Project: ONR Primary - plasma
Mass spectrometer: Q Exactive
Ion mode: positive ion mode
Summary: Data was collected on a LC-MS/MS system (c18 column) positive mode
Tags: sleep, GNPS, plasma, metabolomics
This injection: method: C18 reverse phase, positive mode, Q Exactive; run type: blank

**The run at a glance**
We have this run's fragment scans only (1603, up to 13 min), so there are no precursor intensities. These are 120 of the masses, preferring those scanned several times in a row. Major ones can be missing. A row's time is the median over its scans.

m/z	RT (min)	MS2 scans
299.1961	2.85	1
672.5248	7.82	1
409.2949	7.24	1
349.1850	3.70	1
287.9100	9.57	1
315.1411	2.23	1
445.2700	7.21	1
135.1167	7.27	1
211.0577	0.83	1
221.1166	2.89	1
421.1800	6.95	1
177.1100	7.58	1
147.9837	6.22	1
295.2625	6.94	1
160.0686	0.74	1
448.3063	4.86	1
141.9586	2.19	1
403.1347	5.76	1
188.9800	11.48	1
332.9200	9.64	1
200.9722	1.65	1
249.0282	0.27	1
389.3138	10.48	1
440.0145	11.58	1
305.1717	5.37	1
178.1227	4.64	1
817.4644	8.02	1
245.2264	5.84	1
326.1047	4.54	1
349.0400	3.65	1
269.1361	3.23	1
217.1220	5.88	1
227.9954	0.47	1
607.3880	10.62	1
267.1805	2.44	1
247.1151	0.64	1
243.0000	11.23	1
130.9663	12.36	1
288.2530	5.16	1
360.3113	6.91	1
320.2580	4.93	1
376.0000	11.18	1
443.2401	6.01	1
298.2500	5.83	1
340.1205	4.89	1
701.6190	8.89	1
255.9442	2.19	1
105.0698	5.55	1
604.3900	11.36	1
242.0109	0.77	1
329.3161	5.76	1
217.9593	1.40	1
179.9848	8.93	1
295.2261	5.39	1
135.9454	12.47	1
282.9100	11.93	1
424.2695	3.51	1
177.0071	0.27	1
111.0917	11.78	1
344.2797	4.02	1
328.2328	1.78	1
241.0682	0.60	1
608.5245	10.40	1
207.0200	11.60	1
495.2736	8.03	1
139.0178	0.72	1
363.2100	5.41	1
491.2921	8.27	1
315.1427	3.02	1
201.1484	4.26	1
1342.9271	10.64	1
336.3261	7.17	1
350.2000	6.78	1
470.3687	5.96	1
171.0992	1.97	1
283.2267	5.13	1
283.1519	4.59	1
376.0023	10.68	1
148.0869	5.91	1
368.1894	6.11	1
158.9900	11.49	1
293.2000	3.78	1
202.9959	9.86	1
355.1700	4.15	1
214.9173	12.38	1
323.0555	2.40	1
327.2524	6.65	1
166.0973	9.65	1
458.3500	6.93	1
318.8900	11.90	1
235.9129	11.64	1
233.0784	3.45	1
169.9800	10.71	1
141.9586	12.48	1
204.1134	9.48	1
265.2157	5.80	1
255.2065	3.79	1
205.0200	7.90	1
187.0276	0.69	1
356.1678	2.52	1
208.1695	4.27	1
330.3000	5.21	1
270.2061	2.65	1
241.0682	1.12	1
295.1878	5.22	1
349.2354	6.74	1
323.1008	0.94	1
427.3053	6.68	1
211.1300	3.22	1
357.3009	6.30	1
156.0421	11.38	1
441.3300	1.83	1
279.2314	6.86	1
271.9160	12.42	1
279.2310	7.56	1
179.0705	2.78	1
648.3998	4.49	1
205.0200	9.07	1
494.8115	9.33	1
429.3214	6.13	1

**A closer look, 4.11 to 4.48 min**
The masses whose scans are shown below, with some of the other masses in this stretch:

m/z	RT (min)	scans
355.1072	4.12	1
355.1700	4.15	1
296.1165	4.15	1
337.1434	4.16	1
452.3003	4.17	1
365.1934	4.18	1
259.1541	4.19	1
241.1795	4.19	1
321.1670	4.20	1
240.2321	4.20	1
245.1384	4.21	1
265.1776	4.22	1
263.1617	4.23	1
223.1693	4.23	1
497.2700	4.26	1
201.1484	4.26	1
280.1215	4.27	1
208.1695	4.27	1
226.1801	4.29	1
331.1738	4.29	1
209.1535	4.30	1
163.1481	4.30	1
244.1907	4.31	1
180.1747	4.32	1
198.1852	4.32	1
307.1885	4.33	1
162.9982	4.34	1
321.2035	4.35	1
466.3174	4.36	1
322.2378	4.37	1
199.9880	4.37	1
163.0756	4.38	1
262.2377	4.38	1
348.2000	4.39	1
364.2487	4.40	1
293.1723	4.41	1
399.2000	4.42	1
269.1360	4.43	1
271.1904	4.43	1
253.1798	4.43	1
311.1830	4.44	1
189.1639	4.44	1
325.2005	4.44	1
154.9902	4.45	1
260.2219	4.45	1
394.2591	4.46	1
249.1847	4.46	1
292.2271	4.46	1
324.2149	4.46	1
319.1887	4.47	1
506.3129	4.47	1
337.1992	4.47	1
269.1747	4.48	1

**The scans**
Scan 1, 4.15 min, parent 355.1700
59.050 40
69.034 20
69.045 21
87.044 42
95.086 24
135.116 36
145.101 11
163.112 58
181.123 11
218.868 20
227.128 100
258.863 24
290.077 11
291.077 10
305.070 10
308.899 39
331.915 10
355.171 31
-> By mass alone: 163.112 C11H15O+, 145.101 C11H13+, 135.116 C10H15+, 95.086 C7H11+, 87.044 C4H7O2+, 69.045 C3H5N2+, 69.034 C4H5O+, 59.050 C3H7O+. Formula candidates: C13H27N2O9+, score 0.09.

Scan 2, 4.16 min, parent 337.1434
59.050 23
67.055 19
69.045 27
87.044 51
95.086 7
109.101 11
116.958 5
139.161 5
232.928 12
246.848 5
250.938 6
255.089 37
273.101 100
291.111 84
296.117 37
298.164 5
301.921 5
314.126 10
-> By mass alone: 109.101 C8H13+, 95.086 C7H11+, 87.044 C4H7O2+, 69.045 C3H5N2+, 67.055 C5H7+, 59.050 C3H7O+.

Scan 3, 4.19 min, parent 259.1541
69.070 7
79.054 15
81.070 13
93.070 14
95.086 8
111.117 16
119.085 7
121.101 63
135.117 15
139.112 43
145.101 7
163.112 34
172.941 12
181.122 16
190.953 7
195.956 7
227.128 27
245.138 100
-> Likely formula C13H22O5 ([M+H]+, ion C13H23O5+). (p = 0.93).
Peak formulas, by exact mass:
245.138 C12H21O5+ loss of CH2
227.128 C12H19O4+ loss of CH4O
181.122 C11H17O2+ loss of C2H6O3
163.112 C11H15O+
145.101 C11H13+
139.112 C9H15O+ loss of C4H8O4
135.117 C10H15+ loss of C3H8O5
121.101 C9H13+ loss of C4H10O5
119.085 C9H11+
111.117 C8H15+ loss of C5H8O5
95.086 C7H11+ loss of C6H12O5
93.070 C7H9+ loss of C6H14O5
81.070 C6H9+ loss of C7H14O5
79.054 C6H7+ loss of C7H16O5
69.070 C5H9+ loss of C8H14O5

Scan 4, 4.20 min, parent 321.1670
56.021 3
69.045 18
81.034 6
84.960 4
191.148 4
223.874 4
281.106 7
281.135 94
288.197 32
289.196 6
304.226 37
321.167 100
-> By mass alone: 81.034 C5H5O+, 69.045 C3H5N2+.

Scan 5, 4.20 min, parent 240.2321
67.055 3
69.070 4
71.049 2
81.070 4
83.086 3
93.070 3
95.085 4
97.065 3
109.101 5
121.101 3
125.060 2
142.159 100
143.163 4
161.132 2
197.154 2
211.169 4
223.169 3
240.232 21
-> Likely formula C15H29NO ([M+H]+, ion C15H30NO+). (p = 0.93).
Peak formulas, by exact mass:
240.232 precursor
142.159 C9H20N+ loss of C6H10O
109.101 C8H13+ loss of C7H17NO
95.085 C7H11+ loss of C8H19NO
81.070 C6H9+ loss of C9H21NO
69.070 C5H9+ loss of C10H21NO

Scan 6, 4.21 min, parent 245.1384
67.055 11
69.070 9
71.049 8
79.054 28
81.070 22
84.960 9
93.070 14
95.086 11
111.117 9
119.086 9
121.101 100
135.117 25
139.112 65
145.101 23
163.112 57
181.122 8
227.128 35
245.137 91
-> The ion is C12H21O5+. (p = 1.00).
Peak formulas, by exact mass:
245.137 precursor
227.128 C12H19O4+ loss of H2O
181.122 C11H17O2+ loss of CH2O2 + H2O
163.112 C11H15O+
145.101 C11H13+
139.112 C9H15O+ loss of C3H6O4
135.117 C10H15+ loss of C2H6O5
121.101 C9H13+ loss of C3H8O5
119.086 C9H11+
111.117 C8H15+ loss of C4H6O5
95.086 C7H11+ loss of C5H10O5
93.070 C7H9+ loss of C5H12O5
81.070 C6H9+ loss of C6H12O5
79.054 C6H7+ loss of C6H14O5
71.049 C4H7O+ loss of C8H14O4
69.070 C5H9+ loss of C7H12O5
67.055 C5H7+ loss of C7H14O5

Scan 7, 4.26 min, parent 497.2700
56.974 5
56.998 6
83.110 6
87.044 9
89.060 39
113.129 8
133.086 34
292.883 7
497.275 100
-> By mass alone: 89.060 C4H9O2+, 87.044 C4H7O2+. Possible markers: 89.060 (polyethylene glycol unit).

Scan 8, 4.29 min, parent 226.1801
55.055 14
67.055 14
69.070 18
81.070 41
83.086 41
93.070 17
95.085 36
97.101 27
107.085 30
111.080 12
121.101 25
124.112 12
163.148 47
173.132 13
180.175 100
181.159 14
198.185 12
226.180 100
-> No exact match. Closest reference: FA 13:1;O2 ([M+H-H2O]+ 227.1642), shifted by -0.9840 (+HN -O). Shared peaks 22, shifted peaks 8. Ion formula C13H24NO2+. Probably O replaced by NH (such as acid to amide); the site is not known. The formula is firmer than the structure.
Peak formulas, by exact mass:
226.180 precursor
181.159 C12H21O+ loss of CH3NO
180.175 C12H22N+ loss of CH2O2
163.148 C12H19+ loss of CH5NO2
124.112 C8H14N+ loss of C5H10O2
121.101 C9H13+ loss of C4H11NO2
111.080 C7H11O+ loss of C6H13NO
107.085 C8H11+ loss of C5H13NO2
97.101 C7H13+ loss of C6H11NO2
95.085 C7H11+ loss of C6H13NO2
93.070 C7H9+ loss of C6H15NO2
83.086 C6H11+ loss of C7H13NO2
81.070 C6H9+ loss of C7H15NO2
69.070 C5H9+ loss of C8H15NO2
67.055 C5H7+ loss of C8H17NO2
55.055 C4H7+ loss of C9H17NO2

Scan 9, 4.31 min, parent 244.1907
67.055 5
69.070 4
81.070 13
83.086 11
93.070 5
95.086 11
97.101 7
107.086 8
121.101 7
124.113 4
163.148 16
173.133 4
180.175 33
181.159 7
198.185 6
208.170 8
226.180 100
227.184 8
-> Likely formula C13H25NO3 ([M+H]+, ion C13H26NO3+). (p = 0.99). Likely class: Fatty Acyls.
Peak formulas, by exact mass:
226.180 C13H24NO2+ loss of H2O
208.170 C13H22NO+ loss of 2 H2O
198.185 C12H24NO+ loss of CH2O2
181.159 C12H21O+ loss of CH5NO2
180.175 C12H22N+ loss of CH2O2 + H2O
163.148 C12H19+
121.101 C9H13+
107.086 C8H11+
97.101 C7H13+ loss of C6H13NO3
95.086 C7H11+ loss of C6H15NO3
93.070 C7H9+
83.086 C6H11+ loss of C7H15NO3
81.070 C6H9+ loss of C7H17NO3
67.055 C5H7+ loss of C8H19NO3
Ranked candidates for C13H25NO3 [M+H]+:
13-amino-13-oxotridecanoic acid, NC(=O)CCCCCCCCCCCC(=O)O (in silico): 21%
other: 79%

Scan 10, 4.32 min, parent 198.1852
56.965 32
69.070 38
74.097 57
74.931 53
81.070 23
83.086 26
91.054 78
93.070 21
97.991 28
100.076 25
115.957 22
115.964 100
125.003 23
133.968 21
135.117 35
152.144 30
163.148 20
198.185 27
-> Best ion formula, uncertain: C12H24NO+. (p = 0.50).
Peak formulas, by exact mass:
198.185 precursor
163.148 C12H19+ loss of H2O + NH3
152.144 C10H18N+ loss of C2H6O
135.117 C10H15+
100.076 C5H10NO+ loss of C7H14
93.070 C7H9+
91.054 C7H7+
83.086 C6H11+ loss of C6H13NO
81.070 C6H9+ loss of C6H15NO
74.097 C4H12N+ loss of C8H12O
69.070 C5H9+ loss of C7H15NO

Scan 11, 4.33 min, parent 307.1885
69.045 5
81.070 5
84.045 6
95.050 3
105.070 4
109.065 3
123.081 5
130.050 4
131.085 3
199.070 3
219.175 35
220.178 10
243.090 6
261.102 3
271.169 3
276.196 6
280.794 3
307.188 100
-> By mass alone: 131.085 C10H11+, 123.081 C8H11O+, 105.070 C8H9+, 95.050 C6H7O+, 84.045 C4H6NO+, 81.070 C6H9+, 69.045 C3H5N2+. Possible markers: 84.045 (glutamate or glutamine fragment).

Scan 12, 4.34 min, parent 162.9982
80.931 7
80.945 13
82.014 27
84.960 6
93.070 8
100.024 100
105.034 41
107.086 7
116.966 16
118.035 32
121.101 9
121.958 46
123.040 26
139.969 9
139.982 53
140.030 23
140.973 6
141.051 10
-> Likely inorganic or metal-containing ion. A better scan would help confirm this. (p = 0.78)

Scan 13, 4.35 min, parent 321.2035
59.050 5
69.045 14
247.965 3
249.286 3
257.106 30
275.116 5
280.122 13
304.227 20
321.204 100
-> By mass alone: 69.045 C3H5N2+, 59.050 C3H7O+.

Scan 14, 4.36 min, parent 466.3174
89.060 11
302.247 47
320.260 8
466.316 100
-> Best ion formula, uncertain: C26H44NO6+. A better scan would help confirm this. (p = 0.79).
Peak formulas, by exact mass:
466.316 precursor
320.260 C20H34NO2+ loss of C6H10O4
302.247 C20H32NO+ loss of C6H12O5

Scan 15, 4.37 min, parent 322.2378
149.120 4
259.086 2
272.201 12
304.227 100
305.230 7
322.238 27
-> Likely formula C19H31NO3 ([M+H]+, ion C19H32NO3+). (p = 0.99).
Peak formulas, by exact mass:
322.238 precursor
304.227 C19H30NO2+ loss of H2O
272.201 C18H26NO+

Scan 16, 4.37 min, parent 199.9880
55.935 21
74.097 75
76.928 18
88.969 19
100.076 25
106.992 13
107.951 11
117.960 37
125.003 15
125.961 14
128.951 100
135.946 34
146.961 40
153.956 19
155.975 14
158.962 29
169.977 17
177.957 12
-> Likely inorganic or metal-containing ion. (p = 0.80)

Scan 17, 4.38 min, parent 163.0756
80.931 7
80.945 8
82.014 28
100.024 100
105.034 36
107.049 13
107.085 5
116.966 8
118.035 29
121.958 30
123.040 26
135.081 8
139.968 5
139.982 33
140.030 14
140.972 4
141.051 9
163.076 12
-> Best ion formula, uncertain: C10H11O2+. This spectrum alone may not be enough to confirm it. Some main peaks are unassigned, so the spectrum may be mixed.

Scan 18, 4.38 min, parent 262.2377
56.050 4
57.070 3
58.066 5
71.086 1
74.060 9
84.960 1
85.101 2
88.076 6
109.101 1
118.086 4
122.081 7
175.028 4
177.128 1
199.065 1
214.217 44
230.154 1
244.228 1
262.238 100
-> The ion is C14H32NO3+. (p = 0.98).
Peak formulas, by exact mass:
262.238 precursor
214.217 C13H28NO+ loss of CH4O2
122.081 C4H12NO3+ loss of C10H20
118.086 C5H12NO2+ loss of C9H20O
88.076 C4H10NO+ loss of C10H22O2
74.060 C3H8NO+ loss of C11H24O2
58.066 C3H8N+
57.070 C4H9+
56.050 C3H6N+

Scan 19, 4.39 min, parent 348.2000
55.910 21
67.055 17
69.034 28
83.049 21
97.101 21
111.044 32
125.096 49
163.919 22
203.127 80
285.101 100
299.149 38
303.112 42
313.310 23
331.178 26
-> By mass alone: 125.096 C8H13O+, 97.101 C7H13+, 69.034 C4H5O+, 67.055 C5H7+.

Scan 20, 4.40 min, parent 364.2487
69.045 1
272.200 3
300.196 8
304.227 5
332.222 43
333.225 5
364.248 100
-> Likely formula C21H33NO4 ([M+H]+, ion C21H34NO4+). (p = 0.86).
Peak formulas, by exact mass:
364.248 precursor
332.222 C20H30NO3+ loss of CH4O
304.227 C19H30NO2+ loss of C2H4O2
300.196 C19H26NO2+
272.200 C18H26NO+ loss of C3H8O3

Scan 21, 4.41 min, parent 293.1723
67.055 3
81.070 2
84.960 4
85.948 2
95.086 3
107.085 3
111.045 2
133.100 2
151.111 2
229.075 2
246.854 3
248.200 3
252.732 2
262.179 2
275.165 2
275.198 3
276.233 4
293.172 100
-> Best ion formula, uncertain: C15H26NaO4+. This ion alone may not settle the call.

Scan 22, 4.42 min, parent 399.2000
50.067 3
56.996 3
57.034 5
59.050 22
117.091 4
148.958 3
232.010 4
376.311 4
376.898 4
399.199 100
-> By mass alone: 59.050 C3H7O+, 57.034 C3H5O+, 56.996 C2HO2+. Formula candidates: C20H31O8+, score 0.18.

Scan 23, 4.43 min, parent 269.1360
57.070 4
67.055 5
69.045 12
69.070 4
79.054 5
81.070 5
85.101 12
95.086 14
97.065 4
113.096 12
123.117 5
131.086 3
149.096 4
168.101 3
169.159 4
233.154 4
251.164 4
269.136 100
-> Best ion formula, uncertain: C12H22NaO5+. This ion alone may not settle the call. (p = 0.64).
Peak formulas, by exact mass:
269.136 precursor
149.096 C10H13O+
131.086 C10H11+
123.117 C9H15+ loss of C3H7NaO5
113.096 C7H13O+ loss of C5H9NaO4
97.065 C6H9O+ loss of C6H13NaO4
95.086 C7H11+ loss of C5H11NaO5
85.101 C6H13+ loss of C6H9NaO5
81.070 C6H9+ loss of C6H13NaO5
79.054 C6H7+
69.070 C5H9+
67.055 C5H7+
57.070 C4H9+

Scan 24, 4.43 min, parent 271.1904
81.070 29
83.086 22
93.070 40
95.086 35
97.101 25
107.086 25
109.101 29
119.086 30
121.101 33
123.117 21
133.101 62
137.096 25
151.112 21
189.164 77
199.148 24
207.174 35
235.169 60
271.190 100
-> Likely formula C15H26O4 ([M+H]+, ion C15H27O4+). (p = 0.86). Likely class: Fatty Acyls.
Peak formulas, by exact mass:
271.190 precursor
235.169 C15H23O2+ loss of 2 H2O
207.174 C14H23O+ loss of CH2O2 + H2O
199.148 C15H19+
189.164 C14H21+
151.112 C10H15O+ loss of C5H12O3
137.096 C9H13O+ loss of C6H14O3
133.101 C10H13+
123.117 C9H15+ loss of C6H12O4
121.101 C9H13+ loss of C6H14O4
119.086 C9H11+
109.101 C8H13+ loss of C7H14O4
107.086 C8H11+ loss of C7H16O4
97.101 C7H13+ loss of C8H14O4
95.086 C7H11+ loss of C8H16O4
93.070 C7H9+ loss of C8H18O4
83.086 C6H11+ loss of C9H16O4
81.070 C6H9+ loss of C9H18O4

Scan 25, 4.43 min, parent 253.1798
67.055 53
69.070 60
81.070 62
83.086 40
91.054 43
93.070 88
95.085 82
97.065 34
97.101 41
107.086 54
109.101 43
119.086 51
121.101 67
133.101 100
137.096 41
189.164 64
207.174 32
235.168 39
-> Comes out with scan 24, and the two masses fit one molecule, C15H26O4, as [M+H]+ there and [M+H-H2O]+ here. That would make the ion C15H25O3+.
Peak formulas, by exact mass:
207.174 C14H23O+ loss of CH2O2
189.164 C14H21+ loss of CH2O2 + H2O
137.096 C9H13O+ loss of C6H12O2
133.101 C10H13+ loss of C5H12O3
121.101 C9H13+ loss of C6H12O3
119.086 C9H11+ loss of C6H14O3
109.101 C8H13+ loss of C7H12O3
107.086 C8H11+ loss of C7H14O3
97.101 C7H13+ loss of C8H12O3
97.065 C6H9O+ loss of C9H16O2
95.085 C7H11+ loss of C8H14O3
93.070 C7H9+ loss of C8H16O3
91.054 C7H7+ loss of C8H18O3
83.086 C6H11+ loss of C9H14O3
81.070 C6H9+ loss of C9H16O3
69.070 C5H9+ loss of C10H16O3
67.055 C5H7+ loss of C10H18O3

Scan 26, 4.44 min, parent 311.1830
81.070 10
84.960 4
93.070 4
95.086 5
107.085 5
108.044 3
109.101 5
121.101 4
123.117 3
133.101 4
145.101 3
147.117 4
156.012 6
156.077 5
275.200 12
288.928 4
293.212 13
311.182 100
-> By mass alone: 147.117 C11H15+, 145.101 C11H13+, 133.101 C10H13+, 123.117 C9H15+, 121.101 C9H13+, 109.101 C8H13+, 107.085 C8H11+, 95.086 C7H11+, 93.070 C7H9+, 81.070 C6H9+.

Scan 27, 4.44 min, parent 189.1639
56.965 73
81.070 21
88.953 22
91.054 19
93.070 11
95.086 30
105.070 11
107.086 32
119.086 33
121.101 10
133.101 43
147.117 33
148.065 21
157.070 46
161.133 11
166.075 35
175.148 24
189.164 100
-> The ion is C14H21+. (p = 0.93).
Peak formulas, by exact mass:
189.164 precursor
175.148 C13H19+ loss of CH2
161.133 C12H17+ loss of C2H4
147.117 C11H15+ loss of C3H6
133.101 C10H13+ loss of C4H8
121.101 C9H13+ loss of C5H8
119.086 C9H11+ loss of C5H10
107.086 C8H11+ loss of C6H10
105.070 C8H9+ loss of C6H12
95.086 C7H11+ loss of C7H10
93.070 C7H9+ loss of C7H12
91.054 C7H7+ loss of C7H14
81.070 C6H9+ loss of C8H12

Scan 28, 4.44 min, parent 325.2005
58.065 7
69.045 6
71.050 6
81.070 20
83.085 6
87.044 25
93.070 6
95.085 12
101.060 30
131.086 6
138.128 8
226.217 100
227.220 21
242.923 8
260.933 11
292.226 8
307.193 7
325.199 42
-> Best ion formula, uncertain: C18H29O5+. This spectrum alone may not be enough to confirm it.

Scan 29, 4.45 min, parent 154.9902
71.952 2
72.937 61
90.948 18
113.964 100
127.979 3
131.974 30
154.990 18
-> Likely inorganic or metal-containing ion. (p = 0.80)

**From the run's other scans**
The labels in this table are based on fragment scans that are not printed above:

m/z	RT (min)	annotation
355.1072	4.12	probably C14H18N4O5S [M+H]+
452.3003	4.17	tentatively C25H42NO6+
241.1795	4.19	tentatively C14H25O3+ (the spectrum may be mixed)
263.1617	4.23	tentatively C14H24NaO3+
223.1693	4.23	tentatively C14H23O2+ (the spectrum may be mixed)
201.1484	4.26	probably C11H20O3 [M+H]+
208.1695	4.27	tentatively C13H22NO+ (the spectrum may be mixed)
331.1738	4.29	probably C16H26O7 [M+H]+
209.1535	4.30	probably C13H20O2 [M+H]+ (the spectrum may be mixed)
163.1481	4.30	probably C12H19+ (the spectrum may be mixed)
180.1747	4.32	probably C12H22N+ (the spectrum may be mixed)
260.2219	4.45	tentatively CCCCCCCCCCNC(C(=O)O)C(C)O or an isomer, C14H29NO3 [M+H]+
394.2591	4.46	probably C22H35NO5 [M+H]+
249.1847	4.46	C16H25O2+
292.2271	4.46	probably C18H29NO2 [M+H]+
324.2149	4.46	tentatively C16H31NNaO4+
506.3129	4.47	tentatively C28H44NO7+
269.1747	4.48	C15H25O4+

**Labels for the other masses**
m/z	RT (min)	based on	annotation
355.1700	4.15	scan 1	unlabelled
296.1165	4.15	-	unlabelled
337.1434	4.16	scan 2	unlabelled
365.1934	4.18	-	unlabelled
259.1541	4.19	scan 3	probably C13H22O5 [M+H]+
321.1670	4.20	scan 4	unlabelled
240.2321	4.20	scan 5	probably C15H29NO [M+H]+
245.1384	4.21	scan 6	C12H21O5+
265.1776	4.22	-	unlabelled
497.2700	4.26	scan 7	unlabelled
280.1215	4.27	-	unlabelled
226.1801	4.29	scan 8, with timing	probably [M+H-H2O]+ of the molecule that gives 244.1907 (C13H25NO3)
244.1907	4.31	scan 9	probably C13H25NO3 [M+H]+
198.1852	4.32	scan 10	tentatively C12H24NO+
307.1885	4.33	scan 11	unlabelled
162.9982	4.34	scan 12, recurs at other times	probably an inorganic or metal-containing ion (perhaps background, or a peak's tail)
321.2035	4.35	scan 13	unlabelled
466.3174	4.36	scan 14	tentatively C26H44NO6+
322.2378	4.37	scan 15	probably C19H31NO3 [M+H]+
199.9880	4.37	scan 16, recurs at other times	probably an inorganic or metal-containing ion (perhaps background, or a peak's tail)
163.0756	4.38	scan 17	tentatively C10H11O2+ (the spectrum may be mixed)
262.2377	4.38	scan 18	C14H32NO3+
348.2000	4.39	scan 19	unlabelled
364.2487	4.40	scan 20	probably C21H33NO4 [M+H]+
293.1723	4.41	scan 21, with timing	probably [M+Na]+ of the molecule that gives 271.1904 (C15H26O4)
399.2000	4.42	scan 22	unlabelled
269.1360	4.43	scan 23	tentatively C12H22NaO5+
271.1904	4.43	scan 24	probably C15H26O4 [M+H]+
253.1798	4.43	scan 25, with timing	probably [M+H-H2O]+ of the molecule that gives 271.1904 (C15H26O4)
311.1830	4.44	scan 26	unlabelled
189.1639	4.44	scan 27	C14H21+
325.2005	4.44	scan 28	tentatively C18H29O5+
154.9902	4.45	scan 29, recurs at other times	probably an inorganic or metal-containing ion (perhaps background, or a peak's tail)
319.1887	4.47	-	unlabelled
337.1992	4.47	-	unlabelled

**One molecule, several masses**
- At 4.31 min, 2 masses probably come from one molecule, C13H25NO3: 244.1907 [M+H]+ and 226.1801 [M+H-H2O]+.
- At 4.43 min, 3 masses probably come from one molecule, C15H26O4: 271.1904 [M+H]+, 293.1723 [M+Na]+ and 253.1798 [M+H-H2O]+.